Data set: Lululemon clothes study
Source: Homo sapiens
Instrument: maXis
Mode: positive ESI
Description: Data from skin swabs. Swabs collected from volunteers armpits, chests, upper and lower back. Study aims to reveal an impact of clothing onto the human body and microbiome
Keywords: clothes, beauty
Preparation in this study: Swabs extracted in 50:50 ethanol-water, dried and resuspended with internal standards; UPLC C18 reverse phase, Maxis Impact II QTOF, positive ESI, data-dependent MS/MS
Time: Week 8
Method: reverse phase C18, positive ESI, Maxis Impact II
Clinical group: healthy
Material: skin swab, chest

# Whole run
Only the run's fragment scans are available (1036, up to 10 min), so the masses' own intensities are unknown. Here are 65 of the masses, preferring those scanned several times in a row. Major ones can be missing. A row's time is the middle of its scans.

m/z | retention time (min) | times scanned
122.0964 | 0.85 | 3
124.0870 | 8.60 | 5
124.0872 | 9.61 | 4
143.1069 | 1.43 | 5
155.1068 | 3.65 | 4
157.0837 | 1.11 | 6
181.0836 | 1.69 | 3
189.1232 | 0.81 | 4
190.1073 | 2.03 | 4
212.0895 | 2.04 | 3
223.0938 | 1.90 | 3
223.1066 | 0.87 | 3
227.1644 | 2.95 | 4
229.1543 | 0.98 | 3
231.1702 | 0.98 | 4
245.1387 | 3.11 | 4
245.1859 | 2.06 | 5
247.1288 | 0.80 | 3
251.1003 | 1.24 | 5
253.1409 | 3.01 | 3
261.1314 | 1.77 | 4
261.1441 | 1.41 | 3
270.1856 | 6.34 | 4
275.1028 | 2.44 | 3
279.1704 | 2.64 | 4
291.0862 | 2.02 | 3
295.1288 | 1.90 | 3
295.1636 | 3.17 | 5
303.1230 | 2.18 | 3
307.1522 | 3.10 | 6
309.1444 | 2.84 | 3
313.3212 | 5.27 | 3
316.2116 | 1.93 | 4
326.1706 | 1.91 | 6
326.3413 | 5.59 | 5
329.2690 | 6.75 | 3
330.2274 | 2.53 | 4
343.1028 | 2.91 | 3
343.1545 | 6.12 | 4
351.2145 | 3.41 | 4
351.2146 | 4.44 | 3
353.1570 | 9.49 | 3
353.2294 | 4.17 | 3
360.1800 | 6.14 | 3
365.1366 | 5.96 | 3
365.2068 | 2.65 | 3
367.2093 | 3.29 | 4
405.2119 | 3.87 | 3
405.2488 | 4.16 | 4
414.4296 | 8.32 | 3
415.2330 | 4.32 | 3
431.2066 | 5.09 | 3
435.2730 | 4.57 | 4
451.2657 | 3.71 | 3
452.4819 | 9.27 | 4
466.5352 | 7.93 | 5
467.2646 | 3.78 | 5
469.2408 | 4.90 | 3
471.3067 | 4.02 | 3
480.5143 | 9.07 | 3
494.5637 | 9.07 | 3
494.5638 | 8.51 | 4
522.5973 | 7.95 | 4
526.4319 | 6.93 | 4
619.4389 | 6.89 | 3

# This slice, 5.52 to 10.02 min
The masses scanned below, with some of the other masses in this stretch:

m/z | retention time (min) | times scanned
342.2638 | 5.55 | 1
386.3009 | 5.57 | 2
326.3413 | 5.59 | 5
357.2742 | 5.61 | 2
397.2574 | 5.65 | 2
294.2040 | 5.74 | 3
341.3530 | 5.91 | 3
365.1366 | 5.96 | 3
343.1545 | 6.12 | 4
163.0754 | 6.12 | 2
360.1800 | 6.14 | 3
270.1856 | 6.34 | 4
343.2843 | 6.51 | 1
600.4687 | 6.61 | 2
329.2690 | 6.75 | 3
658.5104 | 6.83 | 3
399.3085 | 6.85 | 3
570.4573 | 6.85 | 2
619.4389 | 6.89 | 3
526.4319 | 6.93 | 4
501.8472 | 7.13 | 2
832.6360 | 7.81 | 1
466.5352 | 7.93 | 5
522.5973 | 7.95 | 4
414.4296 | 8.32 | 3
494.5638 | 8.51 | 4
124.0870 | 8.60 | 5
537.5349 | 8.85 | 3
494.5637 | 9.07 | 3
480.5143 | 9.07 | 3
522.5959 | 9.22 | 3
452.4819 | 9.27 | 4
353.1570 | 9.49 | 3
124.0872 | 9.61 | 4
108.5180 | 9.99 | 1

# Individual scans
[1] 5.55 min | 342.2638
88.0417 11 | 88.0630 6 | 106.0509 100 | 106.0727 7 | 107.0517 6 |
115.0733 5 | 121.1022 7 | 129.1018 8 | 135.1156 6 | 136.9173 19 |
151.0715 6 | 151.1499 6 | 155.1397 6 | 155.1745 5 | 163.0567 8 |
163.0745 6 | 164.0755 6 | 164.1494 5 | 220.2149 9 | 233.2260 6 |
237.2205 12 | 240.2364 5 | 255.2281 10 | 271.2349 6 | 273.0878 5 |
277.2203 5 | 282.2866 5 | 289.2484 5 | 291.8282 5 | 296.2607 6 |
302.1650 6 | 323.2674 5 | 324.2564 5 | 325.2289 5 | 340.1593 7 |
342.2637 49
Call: Ion formula probably C19H36NO4+. Confidence 0.81.
Peak assignments: 106.0509 = C3H8NO3+; 121.1022 = C9H13+; 135.1156 = C10H15+; 151.1499 = C11H19+; 163.0745 = C10H11O2+; 233.2260 = C17H29+; 237.2205 = C16H29O+; 296.2607 = C18H34NO2+ (CH2O2 lost); 324.2564 = C19H34NO3+ (H2O lost); 342.2637 = precursor

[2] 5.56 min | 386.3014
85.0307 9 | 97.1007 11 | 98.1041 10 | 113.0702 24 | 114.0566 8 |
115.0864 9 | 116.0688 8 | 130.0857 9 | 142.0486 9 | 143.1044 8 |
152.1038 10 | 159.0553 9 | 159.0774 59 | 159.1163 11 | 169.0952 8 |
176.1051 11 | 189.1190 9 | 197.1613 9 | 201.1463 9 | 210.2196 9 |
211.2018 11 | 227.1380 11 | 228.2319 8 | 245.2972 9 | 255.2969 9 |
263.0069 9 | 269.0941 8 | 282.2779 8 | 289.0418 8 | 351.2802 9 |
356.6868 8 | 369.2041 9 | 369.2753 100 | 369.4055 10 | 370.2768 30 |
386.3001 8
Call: C20H40N3O4+; most likely C20H39N3O4 as [M+H]+. No structure assigned. Confidence 0.81.
Possible structures for C20H39N3O4 [M+H]+ (probability): 0.11 Citrulline-C14:0, CCCCCCCCCCCCCC(=O)NC(CCCNC(N)=O)C(=O)O (in silico); 0.89 none of these
Peak assignments: 97.1007 = C7H13+; 113.0702 = C5H9N2O+; 114.0566 = C5H8NO2+; 115.0864 = C5H11N2O+; 116.0688 = C5H10NO2+; 130.0857 = C6H12NO2+; 142.0486 = C6H8NO3+; 152.1038 = C4H14N3O3+; 159.0553 = C9H7N2O+; 159.0774 = C6H11N2O3+; 159.1163 = C12H15+; 210.2196 = C14H28N+; 227.1380 = C11H19N2O3+; 228.2319 = C14H30NO+; 282.2779 = C18H36NO+; 369.2753 = C20H37N2O4+ (NH3 lost); 386.3001 = precursor

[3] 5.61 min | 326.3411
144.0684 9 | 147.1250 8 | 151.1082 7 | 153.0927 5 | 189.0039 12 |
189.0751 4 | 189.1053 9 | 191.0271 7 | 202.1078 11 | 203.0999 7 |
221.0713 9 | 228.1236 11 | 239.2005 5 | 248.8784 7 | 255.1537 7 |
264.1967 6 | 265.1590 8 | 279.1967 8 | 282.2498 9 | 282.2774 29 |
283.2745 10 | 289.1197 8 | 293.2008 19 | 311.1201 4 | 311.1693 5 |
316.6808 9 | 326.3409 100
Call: Ion formula probably C21H44NO+.

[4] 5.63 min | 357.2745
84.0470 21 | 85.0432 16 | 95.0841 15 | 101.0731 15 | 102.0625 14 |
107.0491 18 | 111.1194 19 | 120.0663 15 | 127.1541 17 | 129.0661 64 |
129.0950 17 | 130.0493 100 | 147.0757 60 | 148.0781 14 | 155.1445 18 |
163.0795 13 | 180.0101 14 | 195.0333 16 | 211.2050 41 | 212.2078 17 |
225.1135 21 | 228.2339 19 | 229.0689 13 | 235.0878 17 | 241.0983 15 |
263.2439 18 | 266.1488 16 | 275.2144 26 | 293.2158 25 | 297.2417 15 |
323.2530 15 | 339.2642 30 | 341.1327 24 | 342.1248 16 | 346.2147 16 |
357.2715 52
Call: [M+H]+ of C19H36N2O4; a weak lead is Gln-C14:0, CCCCCCCCCCCCCC(=O)NC(CCC(N)=O)C(=O)O or something close to it.

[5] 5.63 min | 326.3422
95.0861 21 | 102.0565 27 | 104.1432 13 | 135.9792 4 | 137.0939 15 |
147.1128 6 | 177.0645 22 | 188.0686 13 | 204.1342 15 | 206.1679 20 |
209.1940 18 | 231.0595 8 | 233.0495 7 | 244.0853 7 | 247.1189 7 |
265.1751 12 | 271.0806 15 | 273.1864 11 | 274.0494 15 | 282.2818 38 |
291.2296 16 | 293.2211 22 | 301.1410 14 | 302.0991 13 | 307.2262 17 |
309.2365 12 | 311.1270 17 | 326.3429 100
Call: Fragments with one fitting formula: 102.0565 C4H8NO2+, 95.0861 C7H11+.

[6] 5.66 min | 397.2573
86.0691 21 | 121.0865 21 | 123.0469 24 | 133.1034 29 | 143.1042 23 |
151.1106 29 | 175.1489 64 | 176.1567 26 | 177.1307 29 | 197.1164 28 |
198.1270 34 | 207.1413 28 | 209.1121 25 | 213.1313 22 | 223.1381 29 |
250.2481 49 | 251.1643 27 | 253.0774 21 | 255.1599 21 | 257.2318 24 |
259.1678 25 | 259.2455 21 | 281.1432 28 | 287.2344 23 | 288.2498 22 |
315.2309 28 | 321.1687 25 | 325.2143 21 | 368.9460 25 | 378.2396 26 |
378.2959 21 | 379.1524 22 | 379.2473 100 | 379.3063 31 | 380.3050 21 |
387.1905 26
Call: Ion formula probably C22H37O6+. This spectrum alone may not be enough to confirm it.

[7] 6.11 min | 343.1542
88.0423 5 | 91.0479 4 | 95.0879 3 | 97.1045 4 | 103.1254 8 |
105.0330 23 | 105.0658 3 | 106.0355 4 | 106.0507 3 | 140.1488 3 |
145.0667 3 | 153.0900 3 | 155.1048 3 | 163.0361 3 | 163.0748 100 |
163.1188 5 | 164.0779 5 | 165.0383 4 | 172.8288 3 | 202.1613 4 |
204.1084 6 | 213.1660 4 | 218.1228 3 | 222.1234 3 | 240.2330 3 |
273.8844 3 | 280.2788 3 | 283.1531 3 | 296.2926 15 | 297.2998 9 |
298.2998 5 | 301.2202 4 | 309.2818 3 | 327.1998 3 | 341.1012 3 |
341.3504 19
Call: Likely Di(propylene glycol) dibenzoate, CC(COCC(C)OC(=O)c1ccccc1)OC(=O)c1ccccc1 or a close isomer (C20H22O5, [M+H]+). Confidence 0.86. Likely class: Benzene and substituted derivatives.
Possible structures for C20H22O5 [M+H]+ (probability): 0.41 Di(propylene glycol) dibenzoate, CC(COCC(C)OC(=O)c1ccccc1)OC(=O)c1ccccc1; 0.17 2-(2-benzoyloxypropoxy)propyl benzoate, CC(COC(=O)c1ccccc1)OCC(C)OC(=O)c1ccccc1; 0.10 2-(1-benzoyloxypropan-2-yloxy)propyl benzoate, CC(COC(=O)c1ccccc1)OC(C)COC(=O)c1ccccc1; 0.07 3-(3-benzoyloxypropoxy)propyl benzoate, O=C(OCCCOCCCOC(=O)c1ccccc1)c1ccccc1; 0.25 none of these
Peak assignments: 105.0330 = C7H5O+; 163.0748 = C10H11O2+

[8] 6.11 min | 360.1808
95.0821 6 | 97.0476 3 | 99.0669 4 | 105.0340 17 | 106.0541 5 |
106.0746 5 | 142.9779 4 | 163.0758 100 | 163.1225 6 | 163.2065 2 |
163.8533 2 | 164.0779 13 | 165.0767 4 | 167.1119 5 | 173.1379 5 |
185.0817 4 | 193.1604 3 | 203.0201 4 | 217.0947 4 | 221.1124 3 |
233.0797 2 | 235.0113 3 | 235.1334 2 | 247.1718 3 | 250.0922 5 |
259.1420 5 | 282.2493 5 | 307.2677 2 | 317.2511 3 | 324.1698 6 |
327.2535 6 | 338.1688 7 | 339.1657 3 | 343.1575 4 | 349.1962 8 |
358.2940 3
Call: Elutes with scan 7, and together they fit one molecule, C20H22O5, as [M+H]+ there and [M+NH4]+ here. The ion is then C20H26NO5+.
Peak assignments: 105.0340 = C7H5O+; 163.0758 = C10H11O2+

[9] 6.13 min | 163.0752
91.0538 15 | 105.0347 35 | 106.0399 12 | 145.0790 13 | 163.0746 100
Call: Ion formula C10H11O2+; adduct and structure open. May be an in-source fragment. Confidence 1.00.
Peak assignments: 91.0538 = C7H7+ (C3H4O2 lost); 105.0347 = C7H5O+ (C3H6O lost); 163.0746 = precursor

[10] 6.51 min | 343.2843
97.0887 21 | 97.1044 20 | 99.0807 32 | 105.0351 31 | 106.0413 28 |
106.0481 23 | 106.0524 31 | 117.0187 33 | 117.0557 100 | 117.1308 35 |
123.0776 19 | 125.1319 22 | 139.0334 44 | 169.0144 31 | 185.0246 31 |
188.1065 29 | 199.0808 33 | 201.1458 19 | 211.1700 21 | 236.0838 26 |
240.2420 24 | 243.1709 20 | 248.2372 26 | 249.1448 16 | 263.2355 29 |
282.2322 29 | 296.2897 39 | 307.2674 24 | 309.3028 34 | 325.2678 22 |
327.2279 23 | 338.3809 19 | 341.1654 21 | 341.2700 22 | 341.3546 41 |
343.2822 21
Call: Fragments with one fitting formula: 125.1319 C9H17+, 106.0481 C3H8NO3+.

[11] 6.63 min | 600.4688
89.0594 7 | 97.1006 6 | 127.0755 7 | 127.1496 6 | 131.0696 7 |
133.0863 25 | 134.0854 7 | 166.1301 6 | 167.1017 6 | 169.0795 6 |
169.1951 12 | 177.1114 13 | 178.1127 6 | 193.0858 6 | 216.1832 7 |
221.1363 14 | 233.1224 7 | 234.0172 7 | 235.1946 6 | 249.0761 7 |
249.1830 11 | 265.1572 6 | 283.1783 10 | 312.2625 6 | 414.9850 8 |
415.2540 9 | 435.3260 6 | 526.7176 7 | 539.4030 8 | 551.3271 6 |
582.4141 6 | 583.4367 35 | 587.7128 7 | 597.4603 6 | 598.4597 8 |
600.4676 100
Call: Ion formula C30H66NO10+; adduct and structure open. Confidence 1.00.
Peak assignments: 89.0594 = C4H9O2+; 97.1006 = C7H13+; 127.0755 = C7H11O2+; 127.1496 = C9H19+; 131.0696 = C6H11O3+; 133.0863 = C6H13O3+; 169.1951 = C12H25+; 177.1114 = C8H17O4+; 193.0858 = C11H13O3+; 221.1363 = C10H21O5+; 249.1830 = C16H25O2+; 265.1572 = C19H21O+; 415.2540 = C18H39O10+; 583.4367 = C30H63O10+ (NH3 lost); 600.4676 = precursor

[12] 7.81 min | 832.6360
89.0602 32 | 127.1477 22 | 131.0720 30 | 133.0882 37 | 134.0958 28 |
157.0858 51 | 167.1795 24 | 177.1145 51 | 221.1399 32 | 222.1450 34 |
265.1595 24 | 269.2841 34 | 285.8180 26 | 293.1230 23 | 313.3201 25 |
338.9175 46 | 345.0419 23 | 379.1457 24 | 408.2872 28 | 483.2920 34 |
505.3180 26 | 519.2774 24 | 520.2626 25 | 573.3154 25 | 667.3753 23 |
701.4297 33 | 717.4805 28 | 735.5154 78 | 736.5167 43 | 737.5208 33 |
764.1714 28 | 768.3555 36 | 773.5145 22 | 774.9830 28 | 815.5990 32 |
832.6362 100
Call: Fragments with one fitting formula: 167.1795 C12H23+, 127.1477 C9H19+, 89.0602 C4H9O2+. Commonly read as 89.0602 (polyethylene glycol unit), though other structures fit.

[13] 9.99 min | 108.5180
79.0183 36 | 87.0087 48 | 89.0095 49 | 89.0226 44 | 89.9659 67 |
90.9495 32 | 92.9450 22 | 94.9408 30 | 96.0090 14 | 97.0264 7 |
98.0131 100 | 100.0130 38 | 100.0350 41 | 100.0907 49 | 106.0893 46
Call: No annotation.

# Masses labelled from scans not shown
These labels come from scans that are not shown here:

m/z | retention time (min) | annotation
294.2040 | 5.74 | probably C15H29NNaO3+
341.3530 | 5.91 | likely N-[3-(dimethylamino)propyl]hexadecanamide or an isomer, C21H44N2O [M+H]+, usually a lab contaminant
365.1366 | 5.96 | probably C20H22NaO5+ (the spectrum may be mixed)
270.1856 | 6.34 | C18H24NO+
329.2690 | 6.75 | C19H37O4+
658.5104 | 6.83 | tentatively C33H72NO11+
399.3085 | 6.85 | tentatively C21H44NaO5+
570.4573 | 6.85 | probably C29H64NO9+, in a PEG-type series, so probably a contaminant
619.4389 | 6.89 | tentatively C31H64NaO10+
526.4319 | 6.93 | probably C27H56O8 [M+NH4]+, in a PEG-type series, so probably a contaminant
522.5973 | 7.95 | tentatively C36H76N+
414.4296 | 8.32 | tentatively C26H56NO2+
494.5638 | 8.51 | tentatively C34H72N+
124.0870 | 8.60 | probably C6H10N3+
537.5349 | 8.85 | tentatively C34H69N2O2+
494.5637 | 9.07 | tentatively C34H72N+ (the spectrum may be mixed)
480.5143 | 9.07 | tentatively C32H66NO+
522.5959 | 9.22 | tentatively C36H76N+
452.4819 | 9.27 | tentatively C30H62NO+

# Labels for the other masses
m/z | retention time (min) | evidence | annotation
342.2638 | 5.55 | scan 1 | tentatively C19H36NO4+
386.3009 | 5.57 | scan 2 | probably C20H39N3O4 [M+H]+
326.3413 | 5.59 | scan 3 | tentatively C21H44NO+
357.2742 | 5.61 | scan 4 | tentatively Gln-C14:0 or an isomer, C19H36N2O4 [M+H]+
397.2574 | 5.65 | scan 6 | tentatively C22H37O6+
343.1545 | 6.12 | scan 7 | likely Di(propylene glycol) dibenzoate or an isomer, C20H22O5 [M+H]+, usually a lab contaminant
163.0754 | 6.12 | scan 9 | C10H11O2+
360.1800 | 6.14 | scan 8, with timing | probably [M+NH4]+ of the molecule that gives 343.1545 (likely Di(propylene glycol) dibenzoate or an isomer), usually a lab contaminant
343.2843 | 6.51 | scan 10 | unlabelled
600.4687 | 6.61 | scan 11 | C30H66NO10+, in a PEG-type series, so probably a contaminant
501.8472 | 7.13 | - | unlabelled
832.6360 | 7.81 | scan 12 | unlabelled
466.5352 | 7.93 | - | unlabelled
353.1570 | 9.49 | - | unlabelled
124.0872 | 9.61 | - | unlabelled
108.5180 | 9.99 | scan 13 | unlabelled

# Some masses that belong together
- At 6.12 min, 2 masses probably come from one molecule, likely Di(propylene glycol) dibenzoate or an isomer (C20H22O5), usually a lab contaminant: 343.1545 [M+H]+ and 360.1800 [M+NH4]+.